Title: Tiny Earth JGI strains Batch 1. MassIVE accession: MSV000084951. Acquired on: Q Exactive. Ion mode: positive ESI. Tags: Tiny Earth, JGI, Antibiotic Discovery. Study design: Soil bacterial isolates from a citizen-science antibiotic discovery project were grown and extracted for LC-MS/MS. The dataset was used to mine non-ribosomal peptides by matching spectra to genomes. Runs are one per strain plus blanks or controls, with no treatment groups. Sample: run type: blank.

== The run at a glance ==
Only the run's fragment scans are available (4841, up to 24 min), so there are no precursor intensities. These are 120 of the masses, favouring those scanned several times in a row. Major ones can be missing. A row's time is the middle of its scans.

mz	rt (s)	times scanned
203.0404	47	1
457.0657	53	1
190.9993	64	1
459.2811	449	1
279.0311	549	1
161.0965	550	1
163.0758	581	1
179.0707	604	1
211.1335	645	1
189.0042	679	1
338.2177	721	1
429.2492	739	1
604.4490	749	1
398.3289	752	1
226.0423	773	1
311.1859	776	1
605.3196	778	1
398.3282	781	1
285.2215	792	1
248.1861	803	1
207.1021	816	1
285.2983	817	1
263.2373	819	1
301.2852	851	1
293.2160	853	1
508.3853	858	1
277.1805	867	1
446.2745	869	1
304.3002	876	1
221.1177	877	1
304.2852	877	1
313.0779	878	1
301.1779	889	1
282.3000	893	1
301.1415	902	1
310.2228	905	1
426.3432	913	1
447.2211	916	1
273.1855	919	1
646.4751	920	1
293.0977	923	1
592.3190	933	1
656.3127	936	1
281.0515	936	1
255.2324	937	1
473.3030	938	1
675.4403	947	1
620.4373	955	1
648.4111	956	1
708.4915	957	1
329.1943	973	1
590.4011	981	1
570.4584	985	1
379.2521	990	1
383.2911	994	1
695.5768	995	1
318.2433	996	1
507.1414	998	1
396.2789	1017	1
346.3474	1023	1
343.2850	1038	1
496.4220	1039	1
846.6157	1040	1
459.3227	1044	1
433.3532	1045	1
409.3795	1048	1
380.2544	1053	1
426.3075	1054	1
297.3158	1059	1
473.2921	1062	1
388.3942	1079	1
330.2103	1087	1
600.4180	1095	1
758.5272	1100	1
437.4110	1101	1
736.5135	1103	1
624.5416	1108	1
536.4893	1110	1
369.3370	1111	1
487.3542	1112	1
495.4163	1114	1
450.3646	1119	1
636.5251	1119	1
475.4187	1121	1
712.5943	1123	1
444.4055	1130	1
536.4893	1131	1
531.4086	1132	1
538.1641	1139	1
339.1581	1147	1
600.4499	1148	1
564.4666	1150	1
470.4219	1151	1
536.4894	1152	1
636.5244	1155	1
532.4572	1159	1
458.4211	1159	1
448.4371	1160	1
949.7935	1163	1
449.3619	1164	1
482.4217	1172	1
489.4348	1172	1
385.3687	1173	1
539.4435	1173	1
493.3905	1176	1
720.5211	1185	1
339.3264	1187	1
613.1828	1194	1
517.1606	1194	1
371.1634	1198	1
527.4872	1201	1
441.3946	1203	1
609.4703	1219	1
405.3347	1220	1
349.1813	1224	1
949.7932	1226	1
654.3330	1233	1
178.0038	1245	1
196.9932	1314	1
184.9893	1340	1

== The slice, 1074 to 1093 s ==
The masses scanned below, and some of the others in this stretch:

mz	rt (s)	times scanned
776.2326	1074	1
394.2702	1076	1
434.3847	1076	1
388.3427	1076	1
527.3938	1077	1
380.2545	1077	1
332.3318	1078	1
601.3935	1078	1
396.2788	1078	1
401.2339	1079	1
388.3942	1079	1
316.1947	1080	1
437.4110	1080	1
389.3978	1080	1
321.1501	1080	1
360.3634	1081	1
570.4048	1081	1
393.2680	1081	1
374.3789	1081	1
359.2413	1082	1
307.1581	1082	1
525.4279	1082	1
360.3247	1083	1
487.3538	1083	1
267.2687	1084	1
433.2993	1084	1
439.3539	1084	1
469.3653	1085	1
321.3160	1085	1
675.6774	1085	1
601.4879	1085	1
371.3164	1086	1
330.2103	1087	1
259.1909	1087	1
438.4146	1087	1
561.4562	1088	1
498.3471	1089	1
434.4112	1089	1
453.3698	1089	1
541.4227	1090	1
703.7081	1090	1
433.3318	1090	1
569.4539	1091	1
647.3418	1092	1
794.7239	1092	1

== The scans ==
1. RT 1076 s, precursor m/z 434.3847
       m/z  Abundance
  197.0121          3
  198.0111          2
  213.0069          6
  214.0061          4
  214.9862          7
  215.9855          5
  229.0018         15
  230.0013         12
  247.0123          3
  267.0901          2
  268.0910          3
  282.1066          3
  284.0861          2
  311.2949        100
Likely formula C24H48O5 ([M+NH4]+, ion C24H52NO5+). Much of the strong signal is not assigned to this ion.

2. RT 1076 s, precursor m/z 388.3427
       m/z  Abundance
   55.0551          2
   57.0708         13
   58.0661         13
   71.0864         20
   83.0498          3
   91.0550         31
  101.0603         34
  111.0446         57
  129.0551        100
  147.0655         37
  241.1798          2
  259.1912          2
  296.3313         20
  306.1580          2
Composition C22H46NO4+; not identified further. Estimated probability 1.00. Likely class: Fatty Acyls.
Peak formulas, by exact mass:
147.0655 C6H11O4+
129.0551 C6H9O3+
111.0446 C6H7O2+
101.0603 C5H9O2+
91.0550 C7H7+
71.0864 C5H11+
57.0708 C4H9+

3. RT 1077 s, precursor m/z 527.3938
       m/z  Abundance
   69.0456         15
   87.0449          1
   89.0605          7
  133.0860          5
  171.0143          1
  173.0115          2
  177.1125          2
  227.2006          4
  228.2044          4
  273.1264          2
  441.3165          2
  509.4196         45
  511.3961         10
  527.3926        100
Low-mass fragments fit 89.0605 C4H9O2+, 69.0456 C3H5N2+. No formula scored well. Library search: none.

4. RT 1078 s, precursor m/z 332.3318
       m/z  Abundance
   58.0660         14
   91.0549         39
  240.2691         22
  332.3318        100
Benzyl-dimethyl-tetradecylammonium, CCCCCCCCCCCCCC[N+](C)(C)Cc1ccccc1 or a close isomer (C23H42N, [M]+). Estimated probability 0.97. Likely class: Benzene and substituted derivatives.
Peak formulas, by exact mass:
332.3318 precursor
240.2691 C16H34N+ (loss of C7H8)
91.0549 C7H7+
58.0660 C3H8N+

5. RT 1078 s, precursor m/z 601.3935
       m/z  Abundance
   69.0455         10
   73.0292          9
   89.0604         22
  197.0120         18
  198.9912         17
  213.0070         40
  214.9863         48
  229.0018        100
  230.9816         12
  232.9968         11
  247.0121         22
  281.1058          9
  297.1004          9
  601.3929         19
Low-mass fragments fit 89.0604 C4H9O2+, 73.0292 C3H5O2+, 69.0455 C3H5N2+. No formula scored well. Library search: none.

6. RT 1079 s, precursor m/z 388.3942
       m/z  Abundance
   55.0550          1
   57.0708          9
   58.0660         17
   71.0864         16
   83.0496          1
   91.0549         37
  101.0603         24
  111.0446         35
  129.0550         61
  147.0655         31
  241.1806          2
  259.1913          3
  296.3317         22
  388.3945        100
Low-mass fragments fit 129.0550 C6H9O3+, 111.0446 C6H7O2+, 101.0603 C5H9O2+, 91.0549 C7H7+, 71.0864 C5H11+, 58.0660 C3H8N+. No formula scored well. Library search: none.

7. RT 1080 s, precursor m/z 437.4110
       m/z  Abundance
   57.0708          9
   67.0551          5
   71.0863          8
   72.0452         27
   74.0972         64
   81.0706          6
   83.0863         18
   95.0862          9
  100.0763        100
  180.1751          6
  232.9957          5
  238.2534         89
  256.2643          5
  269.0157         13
Formula candidates: C27H53N2O2+, score 0.70. If C27H53N2O2+: fragments: 256.2643 C16H34NO+, 238.2534 C16H32N+, 180.1751 C12H22N+, 100.0763 C5H10NO+, 95.0862 C7H11+, 83.0863 C6H11+, 81.0706 C6H9+, 74.0972 C4H12N+, 72.0452 C3H6NO+, 71.0863 C5H11+, 67.0551 C5H7+, 57.0708 C4H9+. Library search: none.

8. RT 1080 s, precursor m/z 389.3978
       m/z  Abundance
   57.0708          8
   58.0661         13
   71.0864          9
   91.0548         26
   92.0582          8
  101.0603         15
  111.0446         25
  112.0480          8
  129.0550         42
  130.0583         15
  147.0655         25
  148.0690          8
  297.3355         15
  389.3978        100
Low-mass fragments fit 129.0550 C6H9O3+, 111.0446 C6H7O2+, 101.0603 C5H9O2+, 91.0548 C7H7+, 71.0864 C5H11+, 57.0708 C4H9+. No formula scored well. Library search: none.

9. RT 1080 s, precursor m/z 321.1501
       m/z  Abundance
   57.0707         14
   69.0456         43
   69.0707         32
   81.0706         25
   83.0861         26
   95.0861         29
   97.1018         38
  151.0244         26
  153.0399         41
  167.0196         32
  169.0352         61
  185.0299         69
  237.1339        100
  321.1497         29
Low-mass fragments fit 97.1018 C7H13+, 95.0861 C7H11+, 83.0861 C6H11+, 81.0706 C6H9+, 69.0707 C5H9+, 69.0456 C3H5N2+, 57.0707 C4H9+. No formula scored well. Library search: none.

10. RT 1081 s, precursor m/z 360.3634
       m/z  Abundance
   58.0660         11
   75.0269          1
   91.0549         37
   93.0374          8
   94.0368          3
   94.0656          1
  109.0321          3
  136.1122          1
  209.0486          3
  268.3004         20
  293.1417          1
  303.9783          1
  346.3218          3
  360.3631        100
Formula candidates: C25H46N+, score 0.75. If C25H46N+: fragments: 268.3004 C18H38N+, 91.0549 C7H7+, 58.0660 C3H8N+. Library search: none.

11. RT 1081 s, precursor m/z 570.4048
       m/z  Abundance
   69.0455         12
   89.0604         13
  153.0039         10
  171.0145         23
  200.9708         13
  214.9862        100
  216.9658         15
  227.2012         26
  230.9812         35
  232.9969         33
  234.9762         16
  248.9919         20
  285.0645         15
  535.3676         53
Neutral losses: H2O + NH3 to 535.3676. Low-mass fragments fit 89.0604 C4H9O2+, 69.0455 C3H5N2+. No formula scored well. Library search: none.

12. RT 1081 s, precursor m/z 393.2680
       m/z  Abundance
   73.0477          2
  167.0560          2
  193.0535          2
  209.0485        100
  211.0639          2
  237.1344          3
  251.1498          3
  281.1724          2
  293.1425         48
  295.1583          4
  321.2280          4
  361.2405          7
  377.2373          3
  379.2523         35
Formula candidates: C20H41O5S+, score 0.78. If right, neutral C20H40O5S, [M+H]+. If C20H41O5S+: fragments: 379.2523 C19H39O5S+, 295.1583 C13H27O5S+, 293.1425 C13H25O5S+, 209.0485 C7H13O5S+. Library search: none.

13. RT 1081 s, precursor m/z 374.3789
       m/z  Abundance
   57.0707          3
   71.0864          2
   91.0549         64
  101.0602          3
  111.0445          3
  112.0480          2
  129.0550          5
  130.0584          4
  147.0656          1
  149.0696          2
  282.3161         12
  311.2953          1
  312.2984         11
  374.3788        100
Formula candidates: C26H48N+, score 0.75. If C26H48N+: assigned ions: 282.3161 C19H40N+, 91.0549 C7H7+, 57.0707 C4H9+. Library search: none.

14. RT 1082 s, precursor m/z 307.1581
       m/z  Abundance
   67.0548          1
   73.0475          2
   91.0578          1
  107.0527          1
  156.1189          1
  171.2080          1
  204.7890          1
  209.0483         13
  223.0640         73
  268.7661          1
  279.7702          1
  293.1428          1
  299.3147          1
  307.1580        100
Likely siloxane background ion. Estimated probability 0.95.

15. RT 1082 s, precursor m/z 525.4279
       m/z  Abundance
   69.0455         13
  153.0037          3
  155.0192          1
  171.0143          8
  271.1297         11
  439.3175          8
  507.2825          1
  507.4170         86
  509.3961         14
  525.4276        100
Formula C30H56N2O5 ([M+H]+), rings plus double bonds: 4. No structure assigned.
Peak formulas, by exact mass:
525.4276 precursor
509.3961 C29H53N2O5+ (loss of CH4)
507.4170 C30H55N2O4+ (loss of H2O)
439.3175 C24H43N2O5+ (loss of C6H14)
271.1297 C12H19N2O5+
69.0455 C3H5N2+

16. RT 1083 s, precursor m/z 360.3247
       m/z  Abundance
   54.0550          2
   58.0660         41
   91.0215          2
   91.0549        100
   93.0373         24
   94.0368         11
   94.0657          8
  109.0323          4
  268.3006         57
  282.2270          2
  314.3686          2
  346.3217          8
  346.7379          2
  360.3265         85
A weak lead: FA 22:1 amide, C22H43NO, [M+Na]+. This ion alone may not settle the call. Estimated probability 0.62.
Peak formulas, by exact mass:
360.3265 precursor
268.3006 C18H38N+ (loss of C4H5NaO)
94.0657 C6H8N+
91.0549 C7H7+
58.0660 C3H8N+

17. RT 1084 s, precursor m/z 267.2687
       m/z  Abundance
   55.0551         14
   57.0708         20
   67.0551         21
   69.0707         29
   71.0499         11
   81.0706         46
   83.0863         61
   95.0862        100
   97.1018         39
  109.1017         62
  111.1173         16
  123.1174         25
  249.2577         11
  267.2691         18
Composition C18H35O+; not identified further. Estimated probability 1.00. Likely class: Fatty Acyls.
Peak formulas, by exact mass:
267.2691 precursor
123.1174 C9H15+
111.1173 C8H15+
109.1017 C8H13+
97.1018 C7H13+
95.0862 C7H11+
83.0863 C6H11+
81.0706 C6H9+
71.0499 C4H7O+
69.0707 C5H9+
67.0551 C5H7+
57.0708 C4H9+
55.0551 C4H7+

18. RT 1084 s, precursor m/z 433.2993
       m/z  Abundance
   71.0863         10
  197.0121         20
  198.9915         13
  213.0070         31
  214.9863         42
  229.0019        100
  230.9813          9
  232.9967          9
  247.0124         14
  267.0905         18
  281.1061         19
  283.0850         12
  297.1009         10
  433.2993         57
Low-mass fragments fit 71.0863 C5H11+. No formula scored well. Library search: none.

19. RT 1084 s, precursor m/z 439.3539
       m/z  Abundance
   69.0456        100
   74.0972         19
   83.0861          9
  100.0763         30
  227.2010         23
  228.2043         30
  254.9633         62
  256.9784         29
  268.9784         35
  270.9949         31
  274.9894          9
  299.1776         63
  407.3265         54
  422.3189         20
Low-mass fragments fit 100.0763 C5H10NO+, 83.0861 C6H11+, 74.0972 C4H12N+, 69.0456 C3H5N2+. No formula scored well. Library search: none.

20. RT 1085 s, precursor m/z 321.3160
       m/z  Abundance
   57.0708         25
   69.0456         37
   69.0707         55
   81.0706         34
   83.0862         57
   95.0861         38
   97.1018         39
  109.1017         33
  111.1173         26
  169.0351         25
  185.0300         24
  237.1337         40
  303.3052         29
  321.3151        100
Composition C22H41O+; not identified further. Possibly formed in the source. Estimated probability 0.99.
Peak formulas, by exact mass:
321.3151 precursor
303.3052 C22H39+ (loss of H2O)
111.1173 C8H15+
109.1017 C8H13+
97.1018 C7H13+
95.0861 C7H11+
83.0862 C6H11+
81.0706 C6H9+
69.0707 C5H9+
57.0708 C4H9+

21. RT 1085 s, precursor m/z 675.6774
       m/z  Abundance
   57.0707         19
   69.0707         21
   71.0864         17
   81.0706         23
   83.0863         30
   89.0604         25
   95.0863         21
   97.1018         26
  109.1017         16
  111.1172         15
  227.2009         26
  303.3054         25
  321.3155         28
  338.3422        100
Appears at about the same time as scan 16, and together they fit one molecule, C22H43NO, as [M+Na]+ there and [2M+H]+ here. The ion is then C44H87N2O2+.
Peak formulas, by exact mass:
338.3422 C22H44NO+
321.3155 C22H41O+
303.3054 C22H39+
227.2009 C14H27O2+
111.1172 C8H15+
109.1017 C8H13+
97.1018 C7H13+
95.0863 C7H11+
83.0863 C6H11+
81.0706 C6H9+
71.0864 C5H11+
69.0707 C5H9+
57.0707 C4H9+

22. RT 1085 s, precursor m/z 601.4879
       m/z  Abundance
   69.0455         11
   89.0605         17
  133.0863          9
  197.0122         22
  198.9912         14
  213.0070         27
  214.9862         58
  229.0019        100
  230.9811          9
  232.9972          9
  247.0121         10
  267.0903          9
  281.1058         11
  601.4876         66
Low-mass fragments fit 133.0863 C6H13O3+, 89.0605 C4H9O2+, 69.0455 C3H5N2+. No formula scored well. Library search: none.

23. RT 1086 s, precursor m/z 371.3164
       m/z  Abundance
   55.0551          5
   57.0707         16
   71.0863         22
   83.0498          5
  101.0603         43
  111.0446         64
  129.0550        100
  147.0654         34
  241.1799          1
[M+H]+ of Di(2-ethylhexyl) adipate (C22H42O4); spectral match. CCCCC(CC)COC(=O)CCCCC(=O)OCC(CC)CCCC.
Peak formulas, by exact mass:
147.0654 C6H11O4+
129.0550 C6H9O3+
111.0446 C6H7O2+
101.0603 C5H9O2+
83.0498 C5H7O+
71.0863 C5H11+
57.0707 C4H9+ (*CCCC)
55.0551 C4H7+

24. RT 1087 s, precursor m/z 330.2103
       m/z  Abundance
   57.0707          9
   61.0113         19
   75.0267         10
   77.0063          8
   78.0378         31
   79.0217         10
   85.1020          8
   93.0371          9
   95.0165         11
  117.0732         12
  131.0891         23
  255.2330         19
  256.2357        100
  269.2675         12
Low-mass fragments fit 85.1020 C6H13+, 57.0707 C4H9+. No formula scored well. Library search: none.

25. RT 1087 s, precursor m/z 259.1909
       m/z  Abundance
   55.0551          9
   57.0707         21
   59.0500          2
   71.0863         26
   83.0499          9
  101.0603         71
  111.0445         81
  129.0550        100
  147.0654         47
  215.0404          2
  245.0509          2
[M+H]+ of C14H26O4; probably Mono(2-ethylhexyl) adipate, CCCCC(CC)COC(=O)CCCCC(=O)O or a near isomer. Estimated probability 0.83. Likely class: Fatty Acyls.
Peak formulas, by exact mass:
147.0654 C6H11O4+
129.0550 C6H9O3+
111.0445 C6H7O2+
101.0603 C5H9O2+
83.0499 C5H7O+
71.0863 C5H11+
57.0707 C4H9+
55.0551 C4H7+
Candidates for C14H26O4 [M+H]+, with the chance of each:
Mono(2-ethylhexyl) adipate, CCCCC(CC)COC(=O)CCCCC(=O)O 20%
Diisobutyl adipate, CC(C)COC(=O)CCCCC(=O)OCC(C)C 4%
none of these 76%

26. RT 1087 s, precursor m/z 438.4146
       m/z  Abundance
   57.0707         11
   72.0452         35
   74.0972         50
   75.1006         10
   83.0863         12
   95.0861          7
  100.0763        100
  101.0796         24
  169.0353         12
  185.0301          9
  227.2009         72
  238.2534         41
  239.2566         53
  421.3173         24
Low-mass fragments fit 100.0763 C5H10NO+, 95.0861 C7H11+, 83.0863 C6H11+, 74.0972 C4H12N+, 72.0452 C3H6NO+, 57.0707 C4H9+. No formula scored well. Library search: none.

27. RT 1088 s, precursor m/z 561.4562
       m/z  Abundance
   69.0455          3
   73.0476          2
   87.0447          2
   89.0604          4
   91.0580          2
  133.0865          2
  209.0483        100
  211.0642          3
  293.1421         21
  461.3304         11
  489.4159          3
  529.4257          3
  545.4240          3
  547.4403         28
Formula candidates: C32H65O5S+, score 0.15. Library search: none.

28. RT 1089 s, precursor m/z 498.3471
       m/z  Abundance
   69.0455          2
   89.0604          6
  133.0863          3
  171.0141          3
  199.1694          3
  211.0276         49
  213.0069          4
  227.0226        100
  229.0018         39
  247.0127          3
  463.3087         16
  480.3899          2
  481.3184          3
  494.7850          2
Low-mass fragments fit 89.0604 C4H9O2+. Formula candidates: C24H52NO7S+, score 0.17. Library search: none.

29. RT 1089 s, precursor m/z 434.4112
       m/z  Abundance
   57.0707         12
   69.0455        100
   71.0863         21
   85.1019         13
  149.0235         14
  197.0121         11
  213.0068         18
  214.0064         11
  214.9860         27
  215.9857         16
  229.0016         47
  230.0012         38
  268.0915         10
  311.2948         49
Tentative composition C27H52N3O+. Estimated probability 0.55.
Peak formulas, by exact mass:
85.1019 C6H13+
71.0863 C5H11+
69.0455 C3H5N2+
57.0707 C4H9+

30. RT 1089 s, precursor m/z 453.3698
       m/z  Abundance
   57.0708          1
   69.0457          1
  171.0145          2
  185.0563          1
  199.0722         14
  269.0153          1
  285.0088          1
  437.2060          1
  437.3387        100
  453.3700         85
Formula C26H48N2O4 ([M+H]+), rings plus double bonds: 4. No structure assigned.
Peak formulas, by exact mass:
453.3700 precursor
437.3387 C25H45N2O4+ (loss of CH4)
199.0722 C8H11N2O4+

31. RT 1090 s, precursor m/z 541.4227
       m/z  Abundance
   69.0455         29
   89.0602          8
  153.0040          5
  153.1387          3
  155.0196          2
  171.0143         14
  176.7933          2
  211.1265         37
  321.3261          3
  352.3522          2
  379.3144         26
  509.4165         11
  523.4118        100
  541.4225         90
Low-mass fragments fit 89.0602 C4H9O2+, 69.0455 C3H5N2+. No formula scored well. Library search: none.

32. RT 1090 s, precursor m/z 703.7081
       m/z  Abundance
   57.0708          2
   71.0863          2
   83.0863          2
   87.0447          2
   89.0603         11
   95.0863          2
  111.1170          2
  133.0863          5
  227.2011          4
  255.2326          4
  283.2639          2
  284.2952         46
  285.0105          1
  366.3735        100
Low-mass fragments fit 89.0603 C4H9O2+. Formula candidates: C46H91N2O2+, score 0.30. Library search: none.

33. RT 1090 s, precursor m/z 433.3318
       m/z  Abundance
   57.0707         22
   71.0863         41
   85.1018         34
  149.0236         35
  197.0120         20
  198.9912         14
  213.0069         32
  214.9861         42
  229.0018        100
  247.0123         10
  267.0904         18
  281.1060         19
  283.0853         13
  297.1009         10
Composition C27H45O4+; not identified further. Much of the strong signal is not assigned to this ion.

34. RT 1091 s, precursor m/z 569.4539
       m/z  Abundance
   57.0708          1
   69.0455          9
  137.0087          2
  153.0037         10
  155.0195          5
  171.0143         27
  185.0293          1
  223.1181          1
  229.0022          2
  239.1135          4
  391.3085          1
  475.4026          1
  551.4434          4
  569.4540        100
Neutral losses: H2O to 551.4434. Low-mass fragments fit 69.0455 C3H5N2+. No formula scored well. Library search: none.

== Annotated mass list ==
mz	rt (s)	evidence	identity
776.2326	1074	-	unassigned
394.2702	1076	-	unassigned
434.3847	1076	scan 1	probably C24H48O5 [M+NH4]+ (the spectrum may be mixed)
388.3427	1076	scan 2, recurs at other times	C22H46NO4+ (perhaps background, or a peak's tail)
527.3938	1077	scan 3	unassigned
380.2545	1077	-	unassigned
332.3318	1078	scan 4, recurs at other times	Benzyl-dimethyl-tetradecylammonium or an isomer, C23H42N [M]+, usually a lab contaminant (perhaps background, or a peak's tail)
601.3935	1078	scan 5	unassigned
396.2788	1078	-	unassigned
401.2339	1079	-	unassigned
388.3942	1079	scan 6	unassigned
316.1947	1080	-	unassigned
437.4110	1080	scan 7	unassigned
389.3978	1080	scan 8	unassigned
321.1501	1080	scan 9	unassigned
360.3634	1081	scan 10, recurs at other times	unassigned (perhaps background, or a peak's tail)
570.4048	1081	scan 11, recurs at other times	unassigned (perhaps background, or a peak's tail)
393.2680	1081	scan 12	unassigned
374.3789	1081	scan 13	unassigned
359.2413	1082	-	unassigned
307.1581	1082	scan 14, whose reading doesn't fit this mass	unassigned
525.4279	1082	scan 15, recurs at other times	probably C30H56N2O5 [M+H]+ (perhaps background, or a peak's tail)
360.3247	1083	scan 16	tentatively FA 22:1 amide, C22H43NO [M+Na]+, usually a lab contaminant
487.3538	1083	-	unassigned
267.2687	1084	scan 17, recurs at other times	C18H35O+ (perhaps background, or a peak's tail)
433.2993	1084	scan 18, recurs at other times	unassigned (perhaps background, or a peak's tail)
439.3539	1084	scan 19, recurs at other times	unassigned (perhaps background, or a peak's tail)
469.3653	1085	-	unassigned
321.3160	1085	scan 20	C22H41O+
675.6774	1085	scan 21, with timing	probably [2M+H]+ of the molecule that gives 360.3247 (tentatively FA 22:1 amide), usually a lab contaminant
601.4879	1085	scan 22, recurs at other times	unassigned (perhaps background, or a peak's tail)
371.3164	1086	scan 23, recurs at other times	putatively Di(2-ethylhexyl) adipate, C22H42O4 [M+H]+, usually a lab contaminant (perhaps background, or a peak's tail)
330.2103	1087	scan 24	unassigned
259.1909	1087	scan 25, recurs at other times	likely Mono(2-ethylhexyl) adipate or an isomer, C14H26O4 [M+H]+, usually a lab contaminant (perhaps background, or a peak's tail)
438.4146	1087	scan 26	unassigned
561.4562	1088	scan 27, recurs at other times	unassigned (perhaps background, or a peak's tail)
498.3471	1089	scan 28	unassigned
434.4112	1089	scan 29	tentatively C27H52N3O+
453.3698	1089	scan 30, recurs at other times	probably C26H48N2O4 [M+H]+ (perhaps background, or a peak's tail)
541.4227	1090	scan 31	unassigned
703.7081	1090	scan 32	unassigned
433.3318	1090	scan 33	probably C27H45O4+ (the spectrum may be mixed)
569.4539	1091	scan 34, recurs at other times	unassigned (perhaps background, or a peak's tail)
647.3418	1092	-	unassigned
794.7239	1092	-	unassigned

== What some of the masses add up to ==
- At 1083 s, 2 masses probably come from one molecule, tentatively FA 22:1 amide (C22H43NO), usually a lab contaminant: 360.3247 [M+Na]+ and 675.6774 [2M+H]+.